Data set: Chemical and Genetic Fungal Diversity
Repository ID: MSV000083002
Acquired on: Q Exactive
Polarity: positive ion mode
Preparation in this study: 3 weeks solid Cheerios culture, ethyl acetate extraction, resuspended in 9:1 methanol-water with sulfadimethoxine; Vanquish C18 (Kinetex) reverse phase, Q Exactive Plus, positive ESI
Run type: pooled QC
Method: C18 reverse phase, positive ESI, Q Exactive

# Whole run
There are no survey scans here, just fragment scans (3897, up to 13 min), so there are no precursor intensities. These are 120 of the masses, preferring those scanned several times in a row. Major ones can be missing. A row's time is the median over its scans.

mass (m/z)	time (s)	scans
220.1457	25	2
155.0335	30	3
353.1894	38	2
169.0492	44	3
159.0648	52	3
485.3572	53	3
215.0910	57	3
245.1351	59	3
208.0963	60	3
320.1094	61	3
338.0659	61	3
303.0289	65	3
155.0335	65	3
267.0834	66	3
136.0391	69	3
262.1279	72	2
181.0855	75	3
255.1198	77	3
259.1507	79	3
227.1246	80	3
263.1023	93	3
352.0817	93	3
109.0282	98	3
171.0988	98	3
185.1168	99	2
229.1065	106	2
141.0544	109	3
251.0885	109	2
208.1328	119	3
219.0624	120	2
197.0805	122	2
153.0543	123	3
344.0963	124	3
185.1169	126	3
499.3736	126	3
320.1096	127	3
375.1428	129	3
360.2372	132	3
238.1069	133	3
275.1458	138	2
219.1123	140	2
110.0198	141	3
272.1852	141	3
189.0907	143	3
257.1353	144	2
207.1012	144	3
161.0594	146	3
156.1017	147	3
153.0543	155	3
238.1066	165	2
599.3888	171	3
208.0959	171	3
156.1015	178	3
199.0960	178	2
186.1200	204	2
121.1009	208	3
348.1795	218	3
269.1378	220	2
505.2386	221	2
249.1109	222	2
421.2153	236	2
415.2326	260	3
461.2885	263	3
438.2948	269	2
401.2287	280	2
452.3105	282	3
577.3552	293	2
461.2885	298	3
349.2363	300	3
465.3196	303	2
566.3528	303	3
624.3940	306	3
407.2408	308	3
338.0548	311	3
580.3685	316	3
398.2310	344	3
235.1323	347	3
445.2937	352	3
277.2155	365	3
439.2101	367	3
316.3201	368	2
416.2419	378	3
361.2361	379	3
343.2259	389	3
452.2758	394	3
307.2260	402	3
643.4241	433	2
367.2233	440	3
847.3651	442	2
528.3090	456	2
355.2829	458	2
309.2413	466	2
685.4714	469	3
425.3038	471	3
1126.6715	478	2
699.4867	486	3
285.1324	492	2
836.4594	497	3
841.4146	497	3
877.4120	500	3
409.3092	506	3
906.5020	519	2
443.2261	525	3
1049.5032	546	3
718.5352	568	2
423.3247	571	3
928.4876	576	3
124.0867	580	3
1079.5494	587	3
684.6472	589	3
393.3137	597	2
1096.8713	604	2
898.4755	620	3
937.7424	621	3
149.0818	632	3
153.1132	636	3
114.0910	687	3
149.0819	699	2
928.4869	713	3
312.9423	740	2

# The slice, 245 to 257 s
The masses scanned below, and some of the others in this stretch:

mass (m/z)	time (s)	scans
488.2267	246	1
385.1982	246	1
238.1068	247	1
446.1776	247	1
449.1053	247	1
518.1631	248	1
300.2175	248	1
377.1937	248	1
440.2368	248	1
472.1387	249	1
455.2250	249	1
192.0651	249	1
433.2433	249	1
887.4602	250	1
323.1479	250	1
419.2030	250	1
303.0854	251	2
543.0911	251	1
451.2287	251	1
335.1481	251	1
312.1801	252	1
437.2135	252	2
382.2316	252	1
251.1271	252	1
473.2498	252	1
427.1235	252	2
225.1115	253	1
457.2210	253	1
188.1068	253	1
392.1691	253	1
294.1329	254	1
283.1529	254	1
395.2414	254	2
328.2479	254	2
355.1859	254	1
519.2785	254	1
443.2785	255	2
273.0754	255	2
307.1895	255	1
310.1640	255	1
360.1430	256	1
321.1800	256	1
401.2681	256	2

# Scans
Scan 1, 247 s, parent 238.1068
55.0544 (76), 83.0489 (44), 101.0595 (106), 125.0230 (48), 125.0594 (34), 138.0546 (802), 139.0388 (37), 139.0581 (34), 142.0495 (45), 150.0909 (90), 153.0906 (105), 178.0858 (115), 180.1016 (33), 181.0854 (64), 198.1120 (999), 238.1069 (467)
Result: Ion formula C12H16NO4+; adduct and structure open. Estimated probability 0.98.
Peaks:
  238.1069 C12H16NO4+ precursor
  181.0854 C10H13O3+ (loss of C2H3NO)
  178.0858 C10H12NO2+ (loss of C2H4O2)
  153.0906 C9H13O2+ (loss of C3H3NO2)
  150.0909 C9H12NO+ (loss of C3H4O3)
  142.0495 C6H8NO3+ (loss of C6H8O)
  138.0546 C7H8NO2+
  125.0230 C6H5O3+
  101.0595 C5H9O2+
  83.0489 C5H7O+
  55.0544 C4H7+

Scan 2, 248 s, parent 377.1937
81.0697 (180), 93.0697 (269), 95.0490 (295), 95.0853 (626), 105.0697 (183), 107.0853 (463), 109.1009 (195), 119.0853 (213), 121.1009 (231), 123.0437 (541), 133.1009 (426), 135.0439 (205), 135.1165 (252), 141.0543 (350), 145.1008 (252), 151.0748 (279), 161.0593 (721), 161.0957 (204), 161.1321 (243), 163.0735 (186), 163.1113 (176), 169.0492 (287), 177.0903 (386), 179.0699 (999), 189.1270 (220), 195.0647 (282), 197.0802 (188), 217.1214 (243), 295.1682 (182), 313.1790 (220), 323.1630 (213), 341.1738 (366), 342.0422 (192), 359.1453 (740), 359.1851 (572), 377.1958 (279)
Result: Tentative composition C21H29O6+. Estimated probability 0.60.
Peaks:
  377.1958 C21H29O6+ precursor
  359.1851 C21H27O5+ (loss of H2O)
  341.1738 C21H25O4+ (loss of 2 H2O)
  323.1630 C21H23O3+ (loss of 3 H2O)
  313.1790 C20H25O3+ (loss of CH2O2 + H2O)
  295.1682 C20H23O2+
  217.1214 C14H17O2+
  197.0802 C10H13O4+
  195.0647 C10H11O4+
  189.1270 C13H17O+
  179.0699 C10H11O3+
  177.0903 C11H13O2+
  169.0492 C8H9O4+
  163.1113 C11H15O+
  161.1321 C12H17+
  161.0957 C11H13O+
  161.0593 C10H9O2+
  151.0748 C9H11O2+
  145.1008 C11H13+
  141.0543 C7H9O3+
  135.1165 C10H15+
  135.0439 C8H7O2+
  133.1009 C10H13+
  123.0437 C7H7O2+
  121.1009 C9H13+
  119.0853 C9H11+
  109.1009 C8H13+
  107.0853 C8H11+
  105.0697 C8H9+
  95.0853 C7H11+
  95.0490 C6H7O+
  93.0697 C7H9+
  81.0697 C6H9+

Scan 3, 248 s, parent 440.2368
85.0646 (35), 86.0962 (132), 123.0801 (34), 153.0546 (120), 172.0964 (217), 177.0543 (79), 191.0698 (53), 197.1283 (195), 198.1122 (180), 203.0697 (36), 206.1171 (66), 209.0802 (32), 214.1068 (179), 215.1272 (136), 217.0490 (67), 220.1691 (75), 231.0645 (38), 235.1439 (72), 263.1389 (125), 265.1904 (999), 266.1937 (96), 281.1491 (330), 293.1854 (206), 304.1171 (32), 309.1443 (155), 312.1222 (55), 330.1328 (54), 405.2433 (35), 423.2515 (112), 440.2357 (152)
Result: By mass alone: 172.0964 C8H14NO3+, 153.0546 C8H9O3+, 86.0962 C5H12N+. Formula: undetermined. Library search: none.

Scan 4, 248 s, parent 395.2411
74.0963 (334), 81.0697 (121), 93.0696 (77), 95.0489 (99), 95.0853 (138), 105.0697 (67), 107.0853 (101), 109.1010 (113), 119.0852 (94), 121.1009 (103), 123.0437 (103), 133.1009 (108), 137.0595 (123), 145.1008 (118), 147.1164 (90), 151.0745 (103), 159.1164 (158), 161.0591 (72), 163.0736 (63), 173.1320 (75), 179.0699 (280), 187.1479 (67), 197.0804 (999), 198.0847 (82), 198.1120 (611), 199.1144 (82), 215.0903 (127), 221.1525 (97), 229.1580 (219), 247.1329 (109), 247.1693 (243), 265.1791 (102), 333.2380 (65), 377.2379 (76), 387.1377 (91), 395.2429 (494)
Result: Tentative composition C22H35O6+. Estimated probability 0.72.
Peaks:
  395.2429 C22H35O6+ precursor
  265.1791 C16H25O3+
  247.1693 C16H23O2+
  247.1329 C15H19O3+
  229.1580 C16H21O+
  221.1525 C14H21O2+
  215.0903 C10H15O5+
  197.0804 C10H13O4+
  187.1479 C14H19+
  179.0699 C10H11O3+
  173.1320 C13H17+
  161.0591 C10H9O2+
  159.1164 C12H15+
  151.0745 C9H11O2+
  147.1164 C11H15+
  145.1008 C11H13+
  137.0595 C8H9O2+
  133.1009 C10H13+
  123.0437 C7H7O2+
  121.1009 C9H13+
  119.0852 C9H11+
  109.1010 C8H13+
  107.0853 C8H11+
  105.0697 C8H9+
  95.0853 C7H11+
  95.0489 C6H7O+
  93.0696 C7H9+
  81.0697 C6H9+

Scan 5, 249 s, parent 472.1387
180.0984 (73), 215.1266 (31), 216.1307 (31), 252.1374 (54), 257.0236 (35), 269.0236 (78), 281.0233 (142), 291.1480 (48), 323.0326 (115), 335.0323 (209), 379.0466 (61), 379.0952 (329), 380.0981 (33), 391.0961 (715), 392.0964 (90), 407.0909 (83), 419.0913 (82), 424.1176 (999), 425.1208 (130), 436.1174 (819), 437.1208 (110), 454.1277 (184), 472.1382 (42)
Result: Mass differences fit H2O to 454.1277, 2 H2O to 436.1174. Formula: undetermined. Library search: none.

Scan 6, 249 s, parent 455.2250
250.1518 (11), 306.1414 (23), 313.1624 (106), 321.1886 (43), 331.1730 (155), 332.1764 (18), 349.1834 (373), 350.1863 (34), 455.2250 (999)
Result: Tentatively CC(C)CC1NC(=O)C(C)N(C)C(=O)CNC(=O)C(C(O)c2ccccc2)N(C)C1=O or a related isomer (C22H32N4O5, [M+Na]+). Estimated probability 0.52.
Peaks:
  455.2250 C22H32N4NaO5+ precursor
  349.1834 C15H26N4NaO4+
  331.1730 C15H24N4NaO3+
  321.1886 C14H26N4NaO3+
  313.1624 C15H22N4NaO2+
  306.1414 C13H21N3NaO4+

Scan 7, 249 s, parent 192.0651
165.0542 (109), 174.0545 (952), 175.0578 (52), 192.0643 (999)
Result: Ion formula C10H10NO3+; adduct and structure open. Estimated probability 1.00.
Peaks:
  192.0643 C10H10NO3+ precursor
  174.0545 C10H8NO2+ (loss of H2O)
  165.0542 C9H9O3+ (loss of HCN)

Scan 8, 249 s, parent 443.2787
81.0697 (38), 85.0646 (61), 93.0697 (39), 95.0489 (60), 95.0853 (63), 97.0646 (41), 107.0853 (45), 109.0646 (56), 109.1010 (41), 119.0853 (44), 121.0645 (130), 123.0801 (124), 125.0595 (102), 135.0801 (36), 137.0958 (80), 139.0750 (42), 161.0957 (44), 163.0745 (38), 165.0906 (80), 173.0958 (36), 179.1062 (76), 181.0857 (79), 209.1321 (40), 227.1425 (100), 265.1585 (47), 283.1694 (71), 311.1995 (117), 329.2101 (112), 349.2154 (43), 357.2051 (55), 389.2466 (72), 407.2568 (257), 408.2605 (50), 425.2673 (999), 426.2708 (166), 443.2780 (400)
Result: Ion formula C27H39O5+; adduct and structure open. Estimated probability 1.00.
Peaks:
  443.2780 C27H39O5+ precursor
  425.2673 C27H37O4+ (loss of H2O)
  407.2568 C27H35O3+ (loss of 2 H2O)
  389.2466 C27H33O2+ (loss of 3 H2O)
  357.2051 C22H29O4+ (loss of C5H10O)
  349.2154 C24H29O2+
  329.2101 C21H29O3+
  311.1995 C21H27O2+
  283.1694 C19H23O2+
  265.1585 C19H21O+
  227.1425 C16H19O+
  209.1321 C16H17+
  181.0857 C10H13O3+
  179.1062 C11H15O2+
  165.0906 C10H13O2+
  161.0957 C11H13O+
  139.0750 C8H11O2+
  137.0958 C9H13O+
  125.0595 C7H9O2+
  123.0801 C8H11O+
  121.0645 C8H9O+
  119.0853 C9H11+
  109.1010 C8H13+
  109.0646 C7H9O+
  107.0853 C8H11+
  97.0646 C6H9O+
  95.0853 C7H11+
  95.0489 C6H7O+
  85.0646 C5H9O+

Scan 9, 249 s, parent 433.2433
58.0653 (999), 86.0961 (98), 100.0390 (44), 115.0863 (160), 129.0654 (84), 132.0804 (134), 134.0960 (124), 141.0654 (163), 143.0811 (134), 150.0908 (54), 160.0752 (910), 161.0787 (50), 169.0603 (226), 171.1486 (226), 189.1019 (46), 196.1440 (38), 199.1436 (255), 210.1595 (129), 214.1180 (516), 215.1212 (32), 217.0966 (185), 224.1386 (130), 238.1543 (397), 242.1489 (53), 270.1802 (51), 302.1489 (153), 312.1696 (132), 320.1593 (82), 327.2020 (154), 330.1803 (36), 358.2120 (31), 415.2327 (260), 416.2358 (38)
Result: Appears at about the same time as scan 6, and the two masses fit one molecule, C22H32N4O5, as [M+Na]+ there and [M+H]+ here. Tentatively CC(C)CC1NC(=O)C(C)N(C)C(=O)CNC(=O)C(C(O)c2ccccc2)N(C)C1=O or a related isomer (C22H32N4O5, [M+H]+). Estimated probability 0.66. Class: Carboxylic acids and derivatives.
Peaks:
  415.2327 C22H31N4O4+ (loss of H2O)
  327.2020 C15H27N4O4+
  320.1593 C16H22N3O4+
  312.1696 C18H22N3O2+
  302.1489 C16H20N3O3+
  270.1802 C13H24N3O3+
  242.1489 C11H20N3O3+
  238.1543 C12H20N3O2+
  224.1386 C11H18N3O2+
  217.0966 C12H13N2O2+
  214.1180 C9H16N3O3+
  210.1595 C11H20N3O+
  199.1436 C10H19N2O2+
  189.1019 C11H13N2O+
  171.1486 C9H19N2O+
  169.0603 C7H9N2O3+
  160.0752 C10H10NO+
  150.0908 C9H12NO+
  143.0811 C6H11N2O2+
  141.0654 C6H9N2O2+
  134.0960 C9H12N+
  132.0804 C9H10N+
  129.0654 C5H9N2O2+
  115.0863 C5H11N2O+
  100.0390 C4H6NO2+
  86.0961 C5H12N+
  58.0653 C3H8N+

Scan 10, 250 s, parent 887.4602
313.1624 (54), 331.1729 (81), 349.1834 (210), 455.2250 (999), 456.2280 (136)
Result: Elutes with scan 6, and together they fit one molecule, C22H32N4O5, as [M+Na]+ there and [2M+Na]+ here. Tentatively CC(C)CC1NC(=O)C(C)N(C)C(=O)CNC(=O)C(C(O)c2ccccc2)N(C)C1=O or a related isomer (C22H32N4O5, [2M+Na]+). Estimated probability 0.58. Class: Carboxylic acids and derivatives. This ion alone may not settle the call.

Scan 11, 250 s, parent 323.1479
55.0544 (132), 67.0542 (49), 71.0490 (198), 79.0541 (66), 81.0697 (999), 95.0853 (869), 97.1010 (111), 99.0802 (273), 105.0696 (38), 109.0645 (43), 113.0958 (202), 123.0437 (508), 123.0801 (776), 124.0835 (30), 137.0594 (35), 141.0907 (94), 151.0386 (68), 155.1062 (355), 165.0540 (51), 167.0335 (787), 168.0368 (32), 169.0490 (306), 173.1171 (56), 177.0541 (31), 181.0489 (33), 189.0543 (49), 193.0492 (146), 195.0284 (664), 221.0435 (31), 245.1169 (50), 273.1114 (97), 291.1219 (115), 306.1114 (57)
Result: Tentatively COC1CCCC(C)OC(=O)Cc2cc(O)cc(O)c2C(=O)C1 (C17H22O6, [M+H]+). Estimated probability 0.58.
Peaks:
  291.1219 C16H19O5+ (loss of CH4O)
  273.1114 C16H17O4+
  245.1169 C15H17O3+ (loss of C2H6O3)
  195.0284 C9H7O5+
  193.0492 C10H9O4+
  189.0543 C11H9O3+
  173.1171 C9H17O3+
  169.0490 C8H9O4+
  167.0335 C8H7O4+
  165.0540 C9H9O3+
  155.1062 C9H15O2+
  151.0386 C8H7O3+
  141.0907 C8H13O2+
  123.0801 C8H11O+
  123.0437 C7H7O2+
  113.0958 C7H13O+
  109.0645 C7H9O+
  99.0802 C6H11O+
  97.1010 C7H13+
  95.0853 C7H11+
  81.0697 C6H9+
  79.0541 C6H7+
  71.0490 C4H7O+
  67.0542 C5H7+
  55.0544 C4H7+
Ranked candidates for C17H22O6 [M+H]+:
  COC1CCCC(C)OC(=O)Cc2cc(O)cc(O)c2C(=O)C1 0.58
  COC1CCC(=O)c2c(O)cc(O)cc2CC(=O)OC(C)CC1 0.05
  not listed 0.37

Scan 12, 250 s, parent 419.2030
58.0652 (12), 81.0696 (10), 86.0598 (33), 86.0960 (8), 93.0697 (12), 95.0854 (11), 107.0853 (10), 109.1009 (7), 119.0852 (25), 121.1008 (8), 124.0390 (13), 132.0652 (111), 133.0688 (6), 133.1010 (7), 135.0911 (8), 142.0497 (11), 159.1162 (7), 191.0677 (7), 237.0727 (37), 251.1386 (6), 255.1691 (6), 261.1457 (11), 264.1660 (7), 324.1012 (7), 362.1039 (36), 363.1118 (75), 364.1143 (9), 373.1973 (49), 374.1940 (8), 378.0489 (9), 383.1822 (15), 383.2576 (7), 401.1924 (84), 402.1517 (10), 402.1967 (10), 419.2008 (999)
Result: Likely formula C21H32O7 ([M+Na]+, ion C21H32NaO7+).

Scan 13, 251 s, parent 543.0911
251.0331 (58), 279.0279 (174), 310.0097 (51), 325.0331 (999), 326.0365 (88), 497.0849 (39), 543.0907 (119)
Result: Ranked ion formulas (unconfirmed): C29H19O11+, score 0.89. The first would be C29H18O11 as [M+H]+. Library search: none.

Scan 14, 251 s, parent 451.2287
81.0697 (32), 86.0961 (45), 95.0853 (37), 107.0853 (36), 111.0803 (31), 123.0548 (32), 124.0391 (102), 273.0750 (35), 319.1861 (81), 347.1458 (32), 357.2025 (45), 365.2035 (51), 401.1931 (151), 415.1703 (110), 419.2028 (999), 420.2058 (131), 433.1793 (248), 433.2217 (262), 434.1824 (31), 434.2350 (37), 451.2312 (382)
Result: Likely formula C22H36O8 ([M+Na]+, ion C22H36NaO8+). This scan alone may not settle the call. Estimated probability 0.92.
Peaks:
  451.2312 C22H36NaO8+ precursor
  419.2028 C21H32NaO7+ (loss of CH4O)
  357.2025 C20H30NaO4+ (loss of C2H6O4)
  319.1861 C17H28NaO4+

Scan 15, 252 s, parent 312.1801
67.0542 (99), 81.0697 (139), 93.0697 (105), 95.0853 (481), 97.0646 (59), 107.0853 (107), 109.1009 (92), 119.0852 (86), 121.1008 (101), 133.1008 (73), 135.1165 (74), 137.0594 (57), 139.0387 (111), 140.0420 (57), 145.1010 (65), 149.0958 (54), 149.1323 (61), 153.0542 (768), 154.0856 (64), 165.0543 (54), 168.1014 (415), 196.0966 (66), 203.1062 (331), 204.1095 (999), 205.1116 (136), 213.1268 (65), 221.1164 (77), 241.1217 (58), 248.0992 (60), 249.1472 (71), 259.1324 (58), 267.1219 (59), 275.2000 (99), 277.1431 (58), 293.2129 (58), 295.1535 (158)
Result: Tentative composition C16H26NO5+. This scan alone may not settle the call. Estimated probability 0.87.
Peaks:
  295.1535 C16H23O5+ (loss of NH3)
  277.1431 C16H21O4+ (loss of H2O + NH3)
  267.1219 C14H19O5+ (loss of C2H7N)
  259.1324 C16H19O3+ (loss of 2 H2O + NH3)
  249.1472 C15H21O3+ (loss of CH5NO2)
  241.1217 C16H17O2+
  221.1164 C13H17O3+ (loss of C3H9NO2)
  213.1268 C15H17O+
  203.1062 C13H15O2+
  196.0966 C10H14NO3+
  168.1014 C9H14NO2+
  165.0543 C9H9O3+
  154.0856 C8H12NO2+
  153.0542 C8H9O3+
  149.1323 C11H17+
  149.0958 C10H13O+
  145.1010 C11H13+
  139.0387 C7H7O3+
  137.0594 C8H9O2+
  135.1165 C10H15+
  133.1008 C10H13+
  121.1008 C9H13+
  119.0852 C9H11+
  109.1009 C8H13+
  107.0853 C8H11+
  97.0646 C6H9O+
  95.0853 C7H11+
  93.0697 C7H9+
  81.0697 C6H9+
  67.0542 C5H7+

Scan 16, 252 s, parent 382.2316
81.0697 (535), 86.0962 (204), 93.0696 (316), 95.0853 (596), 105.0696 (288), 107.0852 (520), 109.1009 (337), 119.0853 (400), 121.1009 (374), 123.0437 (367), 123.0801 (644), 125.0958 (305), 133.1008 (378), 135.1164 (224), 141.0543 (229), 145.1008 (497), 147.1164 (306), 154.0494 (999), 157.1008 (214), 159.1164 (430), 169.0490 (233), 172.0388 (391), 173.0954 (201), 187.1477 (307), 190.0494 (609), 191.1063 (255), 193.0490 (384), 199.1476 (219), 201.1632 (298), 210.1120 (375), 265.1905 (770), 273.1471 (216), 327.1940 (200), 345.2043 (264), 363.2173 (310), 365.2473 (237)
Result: By mass alone: 159.1164 C12H15+, 157.1008 C12H13+, 154.0494 C7H8NO3+, 147.1164 C11H15+, 145.1008 C11H13+, 141.0543 C7H9O3+, 135.1164 C10H15+, 133.1008 C10H13+, 125.0958 C8H13O+, 123.0801 C8H11O+, 123.0437 C7H7O2+, 121.1009 C9H13+, 119.0853 C9H11+, 109.1009 C8H13+, 107.0852 C8H11+, 105.0696 C8H9+, 95.0853 C7H11+, 93.0696 C7H9+, 86.0962 C5H12N+, 81.0697 C6H9+. Possible markers: 86.0962 (leucine or isoleucine immonium). Ranked ion formulas (unconfirmed): C19H32N3O5+, score 0.11. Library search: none.

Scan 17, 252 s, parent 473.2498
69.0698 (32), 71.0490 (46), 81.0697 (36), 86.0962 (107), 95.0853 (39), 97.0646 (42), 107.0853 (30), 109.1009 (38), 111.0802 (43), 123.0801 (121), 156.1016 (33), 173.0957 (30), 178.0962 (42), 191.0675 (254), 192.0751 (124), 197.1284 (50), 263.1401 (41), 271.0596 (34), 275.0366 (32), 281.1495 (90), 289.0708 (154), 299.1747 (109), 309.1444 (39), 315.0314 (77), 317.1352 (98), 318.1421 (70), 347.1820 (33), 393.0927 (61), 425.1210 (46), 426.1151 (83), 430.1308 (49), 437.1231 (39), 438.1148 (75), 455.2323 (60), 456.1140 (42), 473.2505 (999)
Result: By mass alone: 156.1016 C8H14NO2+, 123.0801 C8H11O+, 111.0802 C7H11O+, 109.1009 C8H13+, 107.0853 C8H11+, 97.0646 C6H9O+, 95.0853 C7H11+, 86.0962 C5H12N+, 81.0697 C6H9+, 71.0490 C4H7O+, 69.0698 C5H9+. Possible markers: 86.0962 (leucine or isoleucine immonium). Formula: undetermined. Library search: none.

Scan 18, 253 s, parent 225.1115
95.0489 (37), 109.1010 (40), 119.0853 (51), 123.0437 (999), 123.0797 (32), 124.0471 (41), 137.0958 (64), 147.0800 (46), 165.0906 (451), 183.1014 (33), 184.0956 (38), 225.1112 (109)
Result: Ion formula C12H17O4+; adduct and structure open. Estimated probability 1.00.
Peaks:
  225.1112 C12H17O4+ precursor
  165.0906 C10H13O2+ (loss of C2H4O2)
  147.0800 C10H11O+ (loss of C2H6O3)
  137.0958 C9H13O+ (loss of C3H4O3)
  123.0437 C7H7O2+
  119.0853 C9H11+

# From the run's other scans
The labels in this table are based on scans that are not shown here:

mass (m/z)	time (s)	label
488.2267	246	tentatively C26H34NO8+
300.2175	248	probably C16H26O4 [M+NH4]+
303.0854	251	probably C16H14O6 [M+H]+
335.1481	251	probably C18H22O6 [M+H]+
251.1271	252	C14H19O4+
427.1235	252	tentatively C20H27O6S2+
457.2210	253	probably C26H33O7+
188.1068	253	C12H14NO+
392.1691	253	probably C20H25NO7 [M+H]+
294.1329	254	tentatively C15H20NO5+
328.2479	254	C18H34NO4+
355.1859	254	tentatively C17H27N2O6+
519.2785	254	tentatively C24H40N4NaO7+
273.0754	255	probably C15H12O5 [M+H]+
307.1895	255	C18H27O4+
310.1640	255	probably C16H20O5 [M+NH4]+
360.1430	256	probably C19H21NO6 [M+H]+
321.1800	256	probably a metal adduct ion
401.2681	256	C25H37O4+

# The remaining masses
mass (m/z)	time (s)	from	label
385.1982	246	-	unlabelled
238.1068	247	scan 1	C12H16NO4+
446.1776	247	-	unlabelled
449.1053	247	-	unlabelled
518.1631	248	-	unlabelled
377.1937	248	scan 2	tentatively C21H29O6+
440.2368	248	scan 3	unlabelled
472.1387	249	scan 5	unlabelled
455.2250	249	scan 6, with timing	probably [M+Na]+ of the molecule that gives 433.2433 (C22H32N4O5)
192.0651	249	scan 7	C10H10NO3+
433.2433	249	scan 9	tentatively CC(C)CC1NC(=O)C(C)N(C)C(=O)CNC(=O)C(C(O)c2ccccc2)N(C)C1=O or an isomer, C22H32N4O5 [M+H]+
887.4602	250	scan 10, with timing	probably [2M+Na]+ of the molecule that gives 433.2433 (C22H32N4O5)
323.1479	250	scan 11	tentatively COC1CCCC(C)OC(=O)Cc2cc(O)cc(O)c2C(=O)C1, C17H22O6 [M+H]+
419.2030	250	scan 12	probably C21H32O7 [M+Na]+
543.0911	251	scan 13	unlabelled
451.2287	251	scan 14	probably C22H36O8 [M+Na]+
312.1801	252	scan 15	tentatively C16H26NO5+
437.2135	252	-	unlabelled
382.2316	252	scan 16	unlabelled
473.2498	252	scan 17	unlabelled
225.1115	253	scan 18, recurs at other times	C12H17O4+ (perhaps background, or a peak's tail)
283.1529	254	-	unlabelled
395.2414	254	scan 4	tentatively C22H35O6+
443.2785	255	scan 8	C27H39O5+

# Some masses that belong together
- At 249 s, 3 masses probably come from one molecule, tentatively CC(C)CC1NC(=O)C(C)N(C)C(=O)CNC(=O)C(C(O)c2ccccc2)N(C)C1=O or an isomer (C22H32N4O5): 433.2433 [M+H]+, 455.2250 [M+Na]+ and 887.4602 [2M+Na]+.